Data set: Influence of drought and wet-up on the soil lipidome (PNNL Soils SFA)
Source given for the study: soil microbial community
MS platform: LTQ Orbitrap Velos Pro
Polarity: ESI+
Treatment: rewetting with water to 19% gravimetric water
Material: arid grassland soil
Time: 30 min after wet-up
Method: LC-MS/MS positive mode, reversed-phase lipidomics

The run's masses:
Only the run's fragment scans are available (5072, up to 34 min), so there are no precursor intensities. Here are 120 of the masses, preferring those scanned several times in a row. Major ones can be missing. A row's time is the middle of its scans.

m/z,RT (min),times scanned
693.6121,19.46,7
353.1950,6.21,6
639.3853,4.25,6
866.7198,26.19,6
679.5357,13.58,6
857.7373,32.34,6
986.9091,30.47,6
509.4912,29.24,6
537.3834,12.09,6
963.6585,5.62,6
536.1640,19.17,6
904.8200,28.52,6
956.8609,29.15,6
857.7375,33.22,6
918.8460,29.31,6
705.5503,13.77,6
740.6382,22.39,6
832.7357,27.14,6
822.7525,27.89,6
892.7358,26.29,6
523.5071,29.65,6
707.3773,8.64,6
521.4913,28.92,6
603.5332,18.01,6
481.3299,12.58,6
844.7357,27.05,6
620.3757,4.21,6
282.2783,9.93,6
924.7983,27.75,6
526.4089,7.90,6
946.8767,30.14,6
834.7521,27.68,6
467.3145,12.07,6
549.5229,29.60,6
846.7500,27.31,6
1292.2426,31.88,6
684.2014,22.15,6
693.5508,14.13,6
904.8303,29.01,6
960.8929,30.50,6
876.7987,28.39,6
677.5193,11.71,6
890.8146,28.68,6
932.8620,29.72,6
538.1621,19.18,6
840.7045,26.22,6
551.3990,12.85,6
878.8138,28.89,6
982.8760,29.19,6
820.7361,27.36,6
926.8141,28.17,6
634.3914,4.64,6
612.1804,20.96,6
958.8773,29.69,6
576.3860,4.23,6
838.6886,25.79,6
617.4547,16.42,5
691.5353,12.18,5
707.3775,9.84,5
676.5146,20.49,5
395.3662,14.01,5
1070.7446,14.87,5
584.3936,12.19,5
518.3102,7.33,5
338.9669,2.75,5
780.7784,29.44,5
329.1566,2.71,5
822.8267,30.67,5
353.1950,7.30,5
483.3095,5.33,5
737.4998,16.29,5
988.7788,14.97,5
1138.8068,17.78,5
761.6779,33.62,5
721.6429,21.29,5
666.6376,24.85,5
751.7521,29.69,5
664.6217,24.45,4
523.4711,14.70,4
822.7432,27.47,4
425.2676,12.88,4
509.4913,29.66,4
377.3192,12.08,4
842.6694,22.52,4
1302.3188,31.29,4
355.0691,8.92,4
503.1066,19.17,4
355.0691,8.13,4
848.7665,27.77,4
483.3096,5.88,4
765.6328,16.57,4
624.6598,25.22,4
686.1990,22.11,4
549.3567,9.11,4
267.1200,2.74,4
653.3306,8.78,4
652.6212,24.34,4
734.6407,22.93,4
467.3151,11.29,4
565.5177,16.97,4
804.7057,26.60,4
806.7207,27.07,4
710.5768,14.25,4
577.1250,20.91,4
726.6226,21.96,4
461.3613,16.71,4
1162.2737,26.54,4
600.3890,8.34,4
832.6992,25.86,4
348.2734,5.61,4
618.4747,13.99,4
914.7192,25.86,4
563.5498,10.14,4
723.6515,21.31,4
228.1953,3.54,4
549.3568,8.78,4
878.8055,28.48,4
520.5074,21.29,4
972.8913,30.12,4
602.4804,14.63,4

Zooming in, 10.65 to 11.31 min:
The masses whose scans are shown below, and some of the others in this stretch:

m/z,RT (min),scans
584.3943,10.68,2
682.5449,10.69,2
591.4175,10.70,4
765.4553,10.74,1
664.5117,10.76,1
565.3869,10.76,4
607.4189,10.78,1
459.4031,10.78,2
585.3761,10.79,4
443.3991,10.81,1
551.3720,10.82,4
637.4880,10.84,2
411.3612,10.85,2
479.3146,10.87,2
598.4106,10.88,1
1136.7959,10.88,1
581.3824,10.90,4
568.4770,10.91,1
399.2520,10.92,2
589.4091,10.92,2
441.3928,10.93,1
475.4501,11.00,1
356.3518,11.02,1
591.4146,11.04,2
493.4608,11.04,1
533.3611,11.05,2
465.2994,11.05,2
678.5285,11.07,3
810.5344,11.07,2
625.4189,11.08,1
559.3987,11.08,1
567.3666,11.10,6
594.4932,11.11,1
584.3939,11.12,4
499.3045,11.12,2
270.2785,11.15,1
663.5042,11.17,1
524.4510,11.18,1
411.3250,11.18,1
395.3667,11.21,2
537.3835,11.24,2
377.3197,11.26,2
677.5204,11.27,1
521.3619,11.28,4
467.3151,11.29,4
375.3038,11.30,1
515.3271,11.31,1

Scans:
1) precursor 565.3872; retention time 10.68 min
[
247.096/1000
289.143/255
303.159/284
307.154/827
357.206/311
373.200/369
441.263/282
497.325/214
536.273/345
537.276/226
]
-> C36H53O5+; most likely C36H52O5 as [M+H]+. No structure assigned. Class: Prenol lipids.
Peak formulas, by exact mass: 247.096 C14H15O4+; 289.143 C17H21O4+; 303.159 C18H23O4+; 307.154 C17H23O5+; 357.206 C22H29O4+; 373.200 C22H29O5+; 441.263 C27H37O5+; 497.325 C31H45O5+

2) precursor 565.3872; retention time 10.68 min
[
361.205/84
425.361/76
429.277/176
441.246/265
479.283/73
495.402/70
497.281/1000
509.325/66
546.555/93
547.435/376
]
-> Composition C36H53O5+; not identified further. This scan alone may not settle the call. Much of the strong signal is not assigned to this ion.

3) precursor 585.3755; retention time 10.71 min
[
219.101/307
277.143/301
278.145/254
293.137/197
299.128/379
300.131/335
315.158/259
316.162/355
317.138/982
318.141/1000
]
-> Tentative composition C35H53O7+. This scan alone may not settle the call.
Peak formulas, by exact mass: 219.101 C13H15O3+; 277.143 C16H21O4+; 293.137 C16H21O5+; 299.128 C18H19O4+; 315.158 C19H23O4+; 317.138 C18H21O5+; 318.141 C25H18+•

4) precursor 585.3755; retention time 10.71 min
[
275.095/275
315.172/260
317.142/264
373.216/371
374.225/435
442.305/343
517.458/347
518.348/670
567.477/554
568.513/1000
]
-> Tentative composition C35H53O7+. This scan alone may not settle the call. Much of the strong signal is not assigned to this ion.

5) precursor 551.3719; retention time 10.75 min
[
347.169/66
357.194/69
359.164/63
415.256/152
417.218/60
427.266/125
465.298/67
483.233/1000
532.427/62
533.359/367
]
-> Tentative composition C35H51O5+. This scan alone may not settle the call. Much of the strong signal is not assigned to this ion.

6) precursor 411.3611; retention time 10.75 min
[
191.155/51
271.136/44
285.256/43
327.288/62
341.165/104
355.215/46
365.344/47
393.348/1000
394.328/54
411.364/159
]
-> Tentative composition C29H47O+.

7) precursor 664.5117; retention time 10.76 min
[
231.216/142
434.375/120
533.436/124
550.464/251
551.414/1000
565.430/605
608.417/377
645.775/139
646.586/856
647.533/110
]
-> Tentative composition C39H70NO7+. This scan alone may not settle the call.
Peak formulas, by exact mass: 434.375 C28H50O3+•; 533.436 C37H57O2+; 550.464 C30H64NO7+; 551.414 C32H57NO6+•; 565.430 C33H59NO6+•

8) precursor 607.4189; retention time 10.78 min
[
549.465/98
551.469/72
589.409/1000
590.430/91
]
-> Tentative composition C35H59O8+.
Peak formulas, by exact mass: 589.409 C35H57O7+

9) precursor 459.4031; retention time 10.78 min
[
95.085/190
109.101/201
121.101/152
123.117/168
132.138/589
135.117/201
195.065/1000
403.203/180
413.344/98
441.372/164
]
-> Tentative composition C27H55O5+. This scan alone may not settle the call.

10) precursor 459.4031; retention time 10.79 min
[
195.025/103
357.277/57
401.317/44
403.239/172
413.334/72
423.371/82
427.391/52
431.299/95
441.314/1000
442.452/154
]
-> Tentative composition C27H55O5+. This scan alone may not settle the call. Much of the strong signal is not assigned to this ion.

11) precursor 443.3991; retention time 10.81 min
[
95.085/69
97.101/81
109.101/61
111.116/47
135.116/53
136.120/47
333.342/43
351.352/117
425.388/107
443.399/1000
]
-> Tentative composition C27H53O4+. The selected precursor is its M+2 isotope peak.

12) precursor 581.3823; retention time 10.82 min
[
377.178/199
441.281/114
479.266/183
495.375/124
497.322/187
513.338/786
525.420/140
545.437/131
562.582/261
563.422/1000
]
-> Tentative composition C36H53O6+. This scan alone may not settle the call. Much of the strong signal is not assigned to this ion.

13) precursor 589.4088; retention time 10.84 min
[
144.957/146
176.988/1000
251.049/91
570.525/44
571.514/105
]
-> Tentative composition C35H57O7+. This ion alone may not settle the call. Much of the strong signal is not assigned to this ion.

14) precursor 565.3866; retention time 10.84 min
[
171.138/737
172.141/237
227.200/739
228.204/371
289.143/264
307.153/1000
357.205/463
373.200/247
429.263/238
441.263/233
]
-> Tentative composition C36H53O5+.
Peak formulas, by exact mass: 171.138 C10H19O2+; 227.200 C14H27O2+; 289.143 C17H21O4+; 307.153 C17H23O5+; 357.205 C22H29O4+; 373.200 C22H29O5+; 429.263 C26H37O5+; 441.263 C27H37O5+

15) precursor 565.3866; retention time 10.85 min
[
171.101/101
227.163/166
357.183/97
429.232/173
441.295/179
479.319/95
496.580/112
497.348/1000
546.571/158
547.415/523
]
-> Tentative composition C36H53O5+. This scan alone may not settle the call. Much of the strong signal is not assigned to this ion.

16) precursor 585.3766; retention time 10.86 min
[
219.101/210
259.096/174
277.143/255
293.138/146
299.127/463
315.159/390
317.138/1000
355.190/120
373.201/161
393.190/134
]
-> Tentative composition C35H53O7+.
Peak formulas, by exact mass: 219.101 C13H15O3+; 259.096 C15H15O4+; 277.143 C16H21O4+; 293.138 C16H21O5+; 299.127 C18H19O4+; 315.159 C19H23O4+; 317.138 C18H21O5+; 355.190 C22H27O4+; 373.201 C22H29O5+; 393.190 C21H29O7+

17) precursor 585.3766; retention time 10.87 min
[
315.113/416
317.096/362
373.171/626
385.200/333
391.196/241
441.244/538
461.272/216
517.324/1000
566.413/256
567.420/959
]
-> Tentative composition C35H53O7+. This scan alone may not settle the call. Much of the strong signal is not assigned to this ion.

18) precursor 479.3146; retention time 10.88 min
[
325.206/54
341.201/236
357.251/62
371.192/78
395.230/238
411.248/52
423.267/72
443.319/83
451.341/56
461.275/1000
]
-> Tentative composition C31H43O4+. This ion alone may not settle the call. Much of the strong signal is not assigned to this ion.

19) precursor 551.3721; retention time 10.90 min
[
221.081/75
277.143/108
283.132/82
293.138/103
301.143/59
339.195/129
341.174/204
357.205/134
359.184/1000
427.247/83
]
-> C35H51O5+; most likely C35H50O5 as [M+H]+. No structure assigned. Class: Prenol lipids.
Peak formulas, by exact mass: 221.081 C12H13O4+; 277.143 C16H21O4+; 283.132 C18H19O3+; 293.138 C16H21O5+; 301.143 C18H21O4+; 339.195 C22H27O3+; 341.174 C21H25O4+; 357.205 C22H29O4+; 359.184 C21H27O5+; 427.247 C26H35O5+

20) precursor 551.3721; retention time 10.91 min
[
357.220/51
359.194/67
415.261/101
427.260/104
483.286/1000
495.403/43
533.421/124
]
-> Tentative composition C35H51O5+. This scan alone may not settle the call. Much of the strong signal is not assigned to this ion.

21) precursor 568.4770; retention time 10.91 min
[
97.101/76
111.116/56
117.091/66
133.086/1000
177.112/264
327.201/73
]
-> Tentatively CCCCCCCCCCCCCCCCOCCOCCOCCOCCOCCOCCOCCO or a related isomer (C30H62O8, [M+NH4]+). Class: Organooxygen compounds.
Peak formulas, by exact mass: 97.101 C7H13+; 111.116 C8H15+; 117.091 C6H13O2+; 327.201 C14H31O8+

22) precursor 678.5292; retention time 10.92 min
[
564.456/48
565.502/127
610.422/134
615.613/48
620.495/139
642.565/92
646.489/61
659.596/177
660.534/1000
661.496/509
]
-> Likely inorganic or metal-containing ion. This scan alone may not settle the call.

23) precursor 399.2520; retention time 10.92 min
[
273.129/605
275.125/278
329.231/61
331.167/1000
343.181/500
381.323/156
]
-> Composition C25H35O4+; not identified further. This scan alone may not settle the call. Much of the strong signal is not assigned to this ion.

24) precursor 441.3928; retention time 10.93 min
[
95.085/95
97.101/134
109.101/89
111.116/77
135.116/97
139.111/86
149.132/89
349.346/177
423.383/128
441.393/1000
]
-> A weak lead: MG 24:1, C27H52O4, [M+H]+.
Peak formulas, by exact mass: 95.085 C7H11+; 97.101 C7H13+; 109.101 C8H13+; 111.116 C8H15+; 135.116 C10H15+; 139.111 C9H15O+; 149.132 C11H17+; 349.346 C24H45O+; 423.383 C27H51O3+; 441.393 C27H53O4+ (precursor)

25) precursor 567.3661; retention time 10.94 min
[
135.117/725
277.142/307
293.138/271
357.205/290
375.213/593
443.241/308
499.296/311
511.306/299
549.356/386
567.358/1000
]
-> Losses from the precursor: H2O to 549.356. Low-mass fragments fit 135.117 C10H15+.

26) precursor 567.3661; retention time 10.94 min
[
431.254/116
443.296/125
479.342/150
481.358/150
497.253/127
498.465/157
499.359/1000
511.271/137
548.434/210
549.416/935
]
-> Tentative composition C35H51O6+. This scan alone may not settle the call. Much of the strong signal is not assigned to this ion.

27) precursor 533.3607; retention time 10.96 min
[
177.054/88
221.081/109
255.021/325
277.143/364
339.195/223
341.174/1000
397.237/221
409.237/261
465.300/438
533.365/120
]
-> Tentative composition C35H49O4+.
Peak formulas, by exact mass: 177.054 C10H9O3+; 221.081 C12H13O4+; 277.143 C16H21O4+; 339.195 C22H27O3+; 341.174 C21H25O4+; 397.237 C25H33O4+; 409.237 C26H33O4+; 465.300 C30H41O4+; 533.365 C35H49O4+ (precursor)

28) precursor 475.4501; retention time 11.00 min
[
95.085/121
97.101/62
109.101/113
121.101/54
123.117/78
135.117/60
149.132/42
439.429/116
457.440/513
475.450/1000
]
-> Composition C32H59O2+; not identified further. Class: Fatty Acyls.
Peak formulas, by exact mass: 95.085 C7H11+; 97.101 C7H13+; 109.101 C8H13+; 121.101 C9H13+; 123.117 C9H15+; 135.117 C10H15+; 149.132 C11H17+; 439.429 C32H55+; 457.440 C32H57O+; 475.450 C32H59O2+ (precursor)

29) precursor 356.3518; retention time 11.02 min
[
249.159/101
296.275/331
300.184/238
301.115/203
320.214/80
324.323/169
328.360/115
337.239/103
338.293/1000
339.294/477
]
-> Tentative composition C22H46NO2+.

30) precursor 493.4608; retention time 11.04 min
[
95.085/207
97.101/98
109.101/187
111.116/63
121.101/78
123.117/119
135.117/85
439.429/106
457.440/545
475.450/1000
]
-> A weak lead: FA 32:2;O, C32H60O3, [M+H]+.
Peak formulas, by exact mass: 95.085 C7H11+; 97.101 C7H13+; 109.101 C8H13+; 111.116 C8H15+; 121.101 C9H13+; 123.117 C9H15+; 135.117 C10H15+; 439.429 C32H55+; 457.440 C32H57O+; 475.450 C32H59O2+

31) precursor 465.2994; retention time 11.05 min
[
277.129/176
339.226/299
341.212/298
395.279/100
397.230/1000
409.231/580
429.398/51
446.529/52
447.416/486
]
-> Tentative composition C30H41O4+. This scan alone may not settle the call. Much of the strong signal is not assigned to this ion.

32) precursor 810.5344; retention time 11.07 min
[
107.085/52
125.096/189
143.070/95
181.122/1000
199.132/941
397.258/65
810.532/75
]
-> Tentatively CCC1CC2CCC(O2)C(C)C(=O)OC(C(C)C)CC2CCC(O2)C(C)C(=O)OC(CC)CC2CCC(O2)C(C)C(=O)OC(C)CC2CCC(O2)C(C)C(=O)O1 or a related isomer (C44H72O12, [M+NH4]+).
Peak formulas, by exact mass: 107.085 C8H11+; 125.096 C8H13O+; 143.070 C7H11O3+; 181.122 C11H17O2+; 199.132 C11H19O3+; 397.258 C22H37O6+; 810.532 C44H76NO12+ (precursor)

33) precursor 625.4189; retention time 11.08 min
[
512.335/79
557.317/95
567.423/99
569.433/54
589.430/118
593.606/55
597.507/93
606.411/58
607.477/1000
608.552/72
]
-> Tentative composition C37H57N2O6+. This scan alone may not settle the call. Much of the strong signal is not assigned to this ion.

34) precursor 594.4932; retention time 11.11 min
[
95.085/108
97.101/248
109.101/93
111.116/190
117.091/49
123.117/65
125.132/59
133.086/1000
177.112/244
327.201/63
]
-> Tentatively CCCCCCCCC=CCCCCCCCCOCCOCCOCCOCCOCCOCCOCCO or a related isomer (C32H64O8, [M+NH4]+).
Peak formulas, by exact mass: 95.085 C7H11+; 97.101 C7H13+; 109.101 C8H13+; 111.116 C8H15+; 117.091 C6H13O2+; 123.117 C9H15+; 125.132 C9H17+; 327.201 C14H31O8+

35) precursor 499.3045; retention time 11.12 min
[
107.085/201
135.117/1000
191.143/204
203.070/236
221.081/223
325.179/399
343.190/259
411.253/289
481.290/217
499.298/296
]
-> Composition C30H43O6+; not identified further.
Peak formulas, by exact mass: 107.085 C8H11+; 135.117 C10H15+; 191.143 C13H19O+; 203.070 C12H11O3+; 221.081 C12H13O4+; 325.179 C21H25O3+; 343.190 C21H27O4+; 411.253 C26H35O4+; 499.298 C30H43O6+ (precursor)

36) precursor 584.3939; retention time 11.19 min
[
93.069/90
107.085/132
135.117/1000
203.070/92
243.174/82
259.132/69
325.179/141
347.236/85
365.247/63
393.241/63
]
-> Candidate ion formulas, none certain: C35H54NO6+, score 0.70. Under C35H54NO6+: peaks explained: 393.241 C26H33O3+, 365.247 C25H33O2+, 347.236 C25H31O+, 325.179 C21H25O3+, 259.132 C16H19O3+, 243.174 C17H23O+, 203.070 C12H11O3+, 135.117 C10H15+, 107.085 C8H11+, 93.069 C7H9+.

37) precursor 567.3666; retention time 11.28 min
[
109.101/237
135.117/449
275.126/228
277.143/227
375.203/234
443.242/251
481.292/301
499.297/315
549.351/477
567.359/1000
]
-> Low-mass fragments fit 135.117 C10H15+, 109.101 C8H13+.

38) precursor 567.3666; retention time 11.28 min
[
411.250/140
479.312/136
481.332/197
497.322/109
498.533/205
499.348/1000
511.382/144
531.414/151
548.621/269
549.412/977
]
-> Tentative composition C35H51O6+. This scan alone may not settle the call. Much of the strong signal is not assigned to this ion.

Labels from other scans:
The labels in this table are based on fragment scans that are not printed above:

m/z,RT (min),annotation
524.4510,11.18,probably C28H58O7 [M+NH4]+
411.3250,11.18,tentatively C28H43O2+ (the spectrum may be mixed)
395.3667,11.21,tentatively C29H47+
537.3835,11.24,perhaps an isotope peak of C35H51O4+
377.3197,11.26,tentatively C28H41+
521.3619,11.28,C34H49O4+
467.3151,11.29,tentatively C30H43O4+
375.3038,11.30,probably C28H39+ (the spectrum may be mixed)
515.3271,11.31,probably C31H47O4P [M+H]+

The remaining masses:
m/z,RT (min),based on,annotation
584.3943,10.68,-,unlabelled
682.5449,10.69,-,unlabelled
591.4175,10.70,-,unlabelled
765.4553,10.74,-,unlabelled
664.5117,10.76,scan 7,tentatively C39H70NO7+
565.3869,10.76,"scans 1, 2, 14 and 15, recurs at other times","probably C36H52O5 [M+H]+ (perhaps background, or a peak's tail)"
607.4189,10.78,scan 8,tentatively C35H59O8+
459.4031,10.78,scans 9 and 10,tentatively C27H55O5+
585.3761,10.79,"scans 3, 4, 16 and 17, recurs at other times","tentatively C35H53O7+ (perhaps background, or a peak's tail)"
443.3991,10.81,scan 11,perhaps an isotope peak of C27H53O4+
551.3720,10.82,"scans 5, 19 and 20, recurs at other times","probably C35H50O5 [M+H]+ (perhaps background, or a peak's tail)"
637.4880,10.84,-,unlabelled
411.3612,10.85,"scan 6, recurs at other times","tentatively C29H47O+ (perhaps background, or a peak's tail)"
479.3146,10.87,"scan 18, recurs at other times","tentatively C31H43O4+ (the spectrum may be mixed) (perhaps background, or a peak's tail)"
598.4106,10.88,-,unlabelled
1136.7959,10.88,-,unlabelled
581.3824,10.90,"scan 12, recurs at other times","tentatively C36H53O6+ (the spectrum may be mixed) (perhaps background, or a peak's tail)"
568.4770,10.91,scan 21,"tentatively CCCCCCCCCCCCCCCCOCCOCCOCCOCCOCCOCCOCCO or an isomer, C30H62O8 [M+NH4]+, usually a lab contaminant"
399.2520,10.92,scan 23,probably C25H35O4+ (the spectrum may be mixed)
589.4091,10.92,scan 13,tentatively C35H57O7+ (the spectrum may be mixed)
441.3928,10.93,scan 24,"tentatively MG 24:1, C27H52O4 [M+H]+"
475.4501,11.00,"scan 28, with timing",probably [M+H-H2O]+ of the molecule that gives 493.4608 (tentatively FA 32:2;O)
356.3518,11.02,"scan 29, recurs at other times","tentatively C22H46NO2+ (perhaps background, or a peak's tail)"
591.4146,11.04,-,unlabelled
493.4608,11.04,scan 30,"tentatively FA 32:2;O, C32H60O3 [M+H]+"
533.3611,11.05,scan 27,tentatively C35H49O4+
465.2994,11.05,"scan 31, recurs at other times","tentatively C30H41O4+ (the spectrum may be mixed) (perhaps background, or a peak's tail)"
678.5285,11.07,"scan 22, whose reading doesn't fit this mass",unlabelled
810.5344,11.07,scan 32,"tentatively CCC1CC2CCC(O2)C(C)C(=O)OC(C(C)C)CC2CCC(O2)C(C)C(=O)OC(CC)CC2CCC(O2)C(C)C(=O)OC(C)CC2CCC(O2)C(C)C(=O)O1 or an isomer, C44H72O12 [M+NH4]+"
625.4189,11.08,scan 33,tentatively C37H57N2O6+ (the spectrum may be mixed)
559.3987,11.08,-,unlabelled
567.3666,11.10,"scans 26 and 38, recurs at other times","tentatively C35H51O6+ (the spectrum may be mixed) (perhaps background, or a peak's tail)"
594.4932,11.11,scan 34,"tentatively CCCCCCCCC=CCCCCCCCCOCCOCCOCCOCCOCCOCCOCCO or an isomer, C32H64O8 [M+NH4]+, usually a lab contaminant"
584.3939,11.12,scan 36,unlabelled
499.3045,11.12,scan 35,C30H43O6+
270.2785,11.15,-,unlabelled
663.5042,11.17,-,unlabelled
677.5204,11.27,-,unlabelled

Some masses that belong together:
- At 11.04 min, 2 masses probably come from one molecule, tentatively FA 32:2;O (C32H60O3): 493.4608 [M+H]+ and 475.4501 [M+H-H2O]+.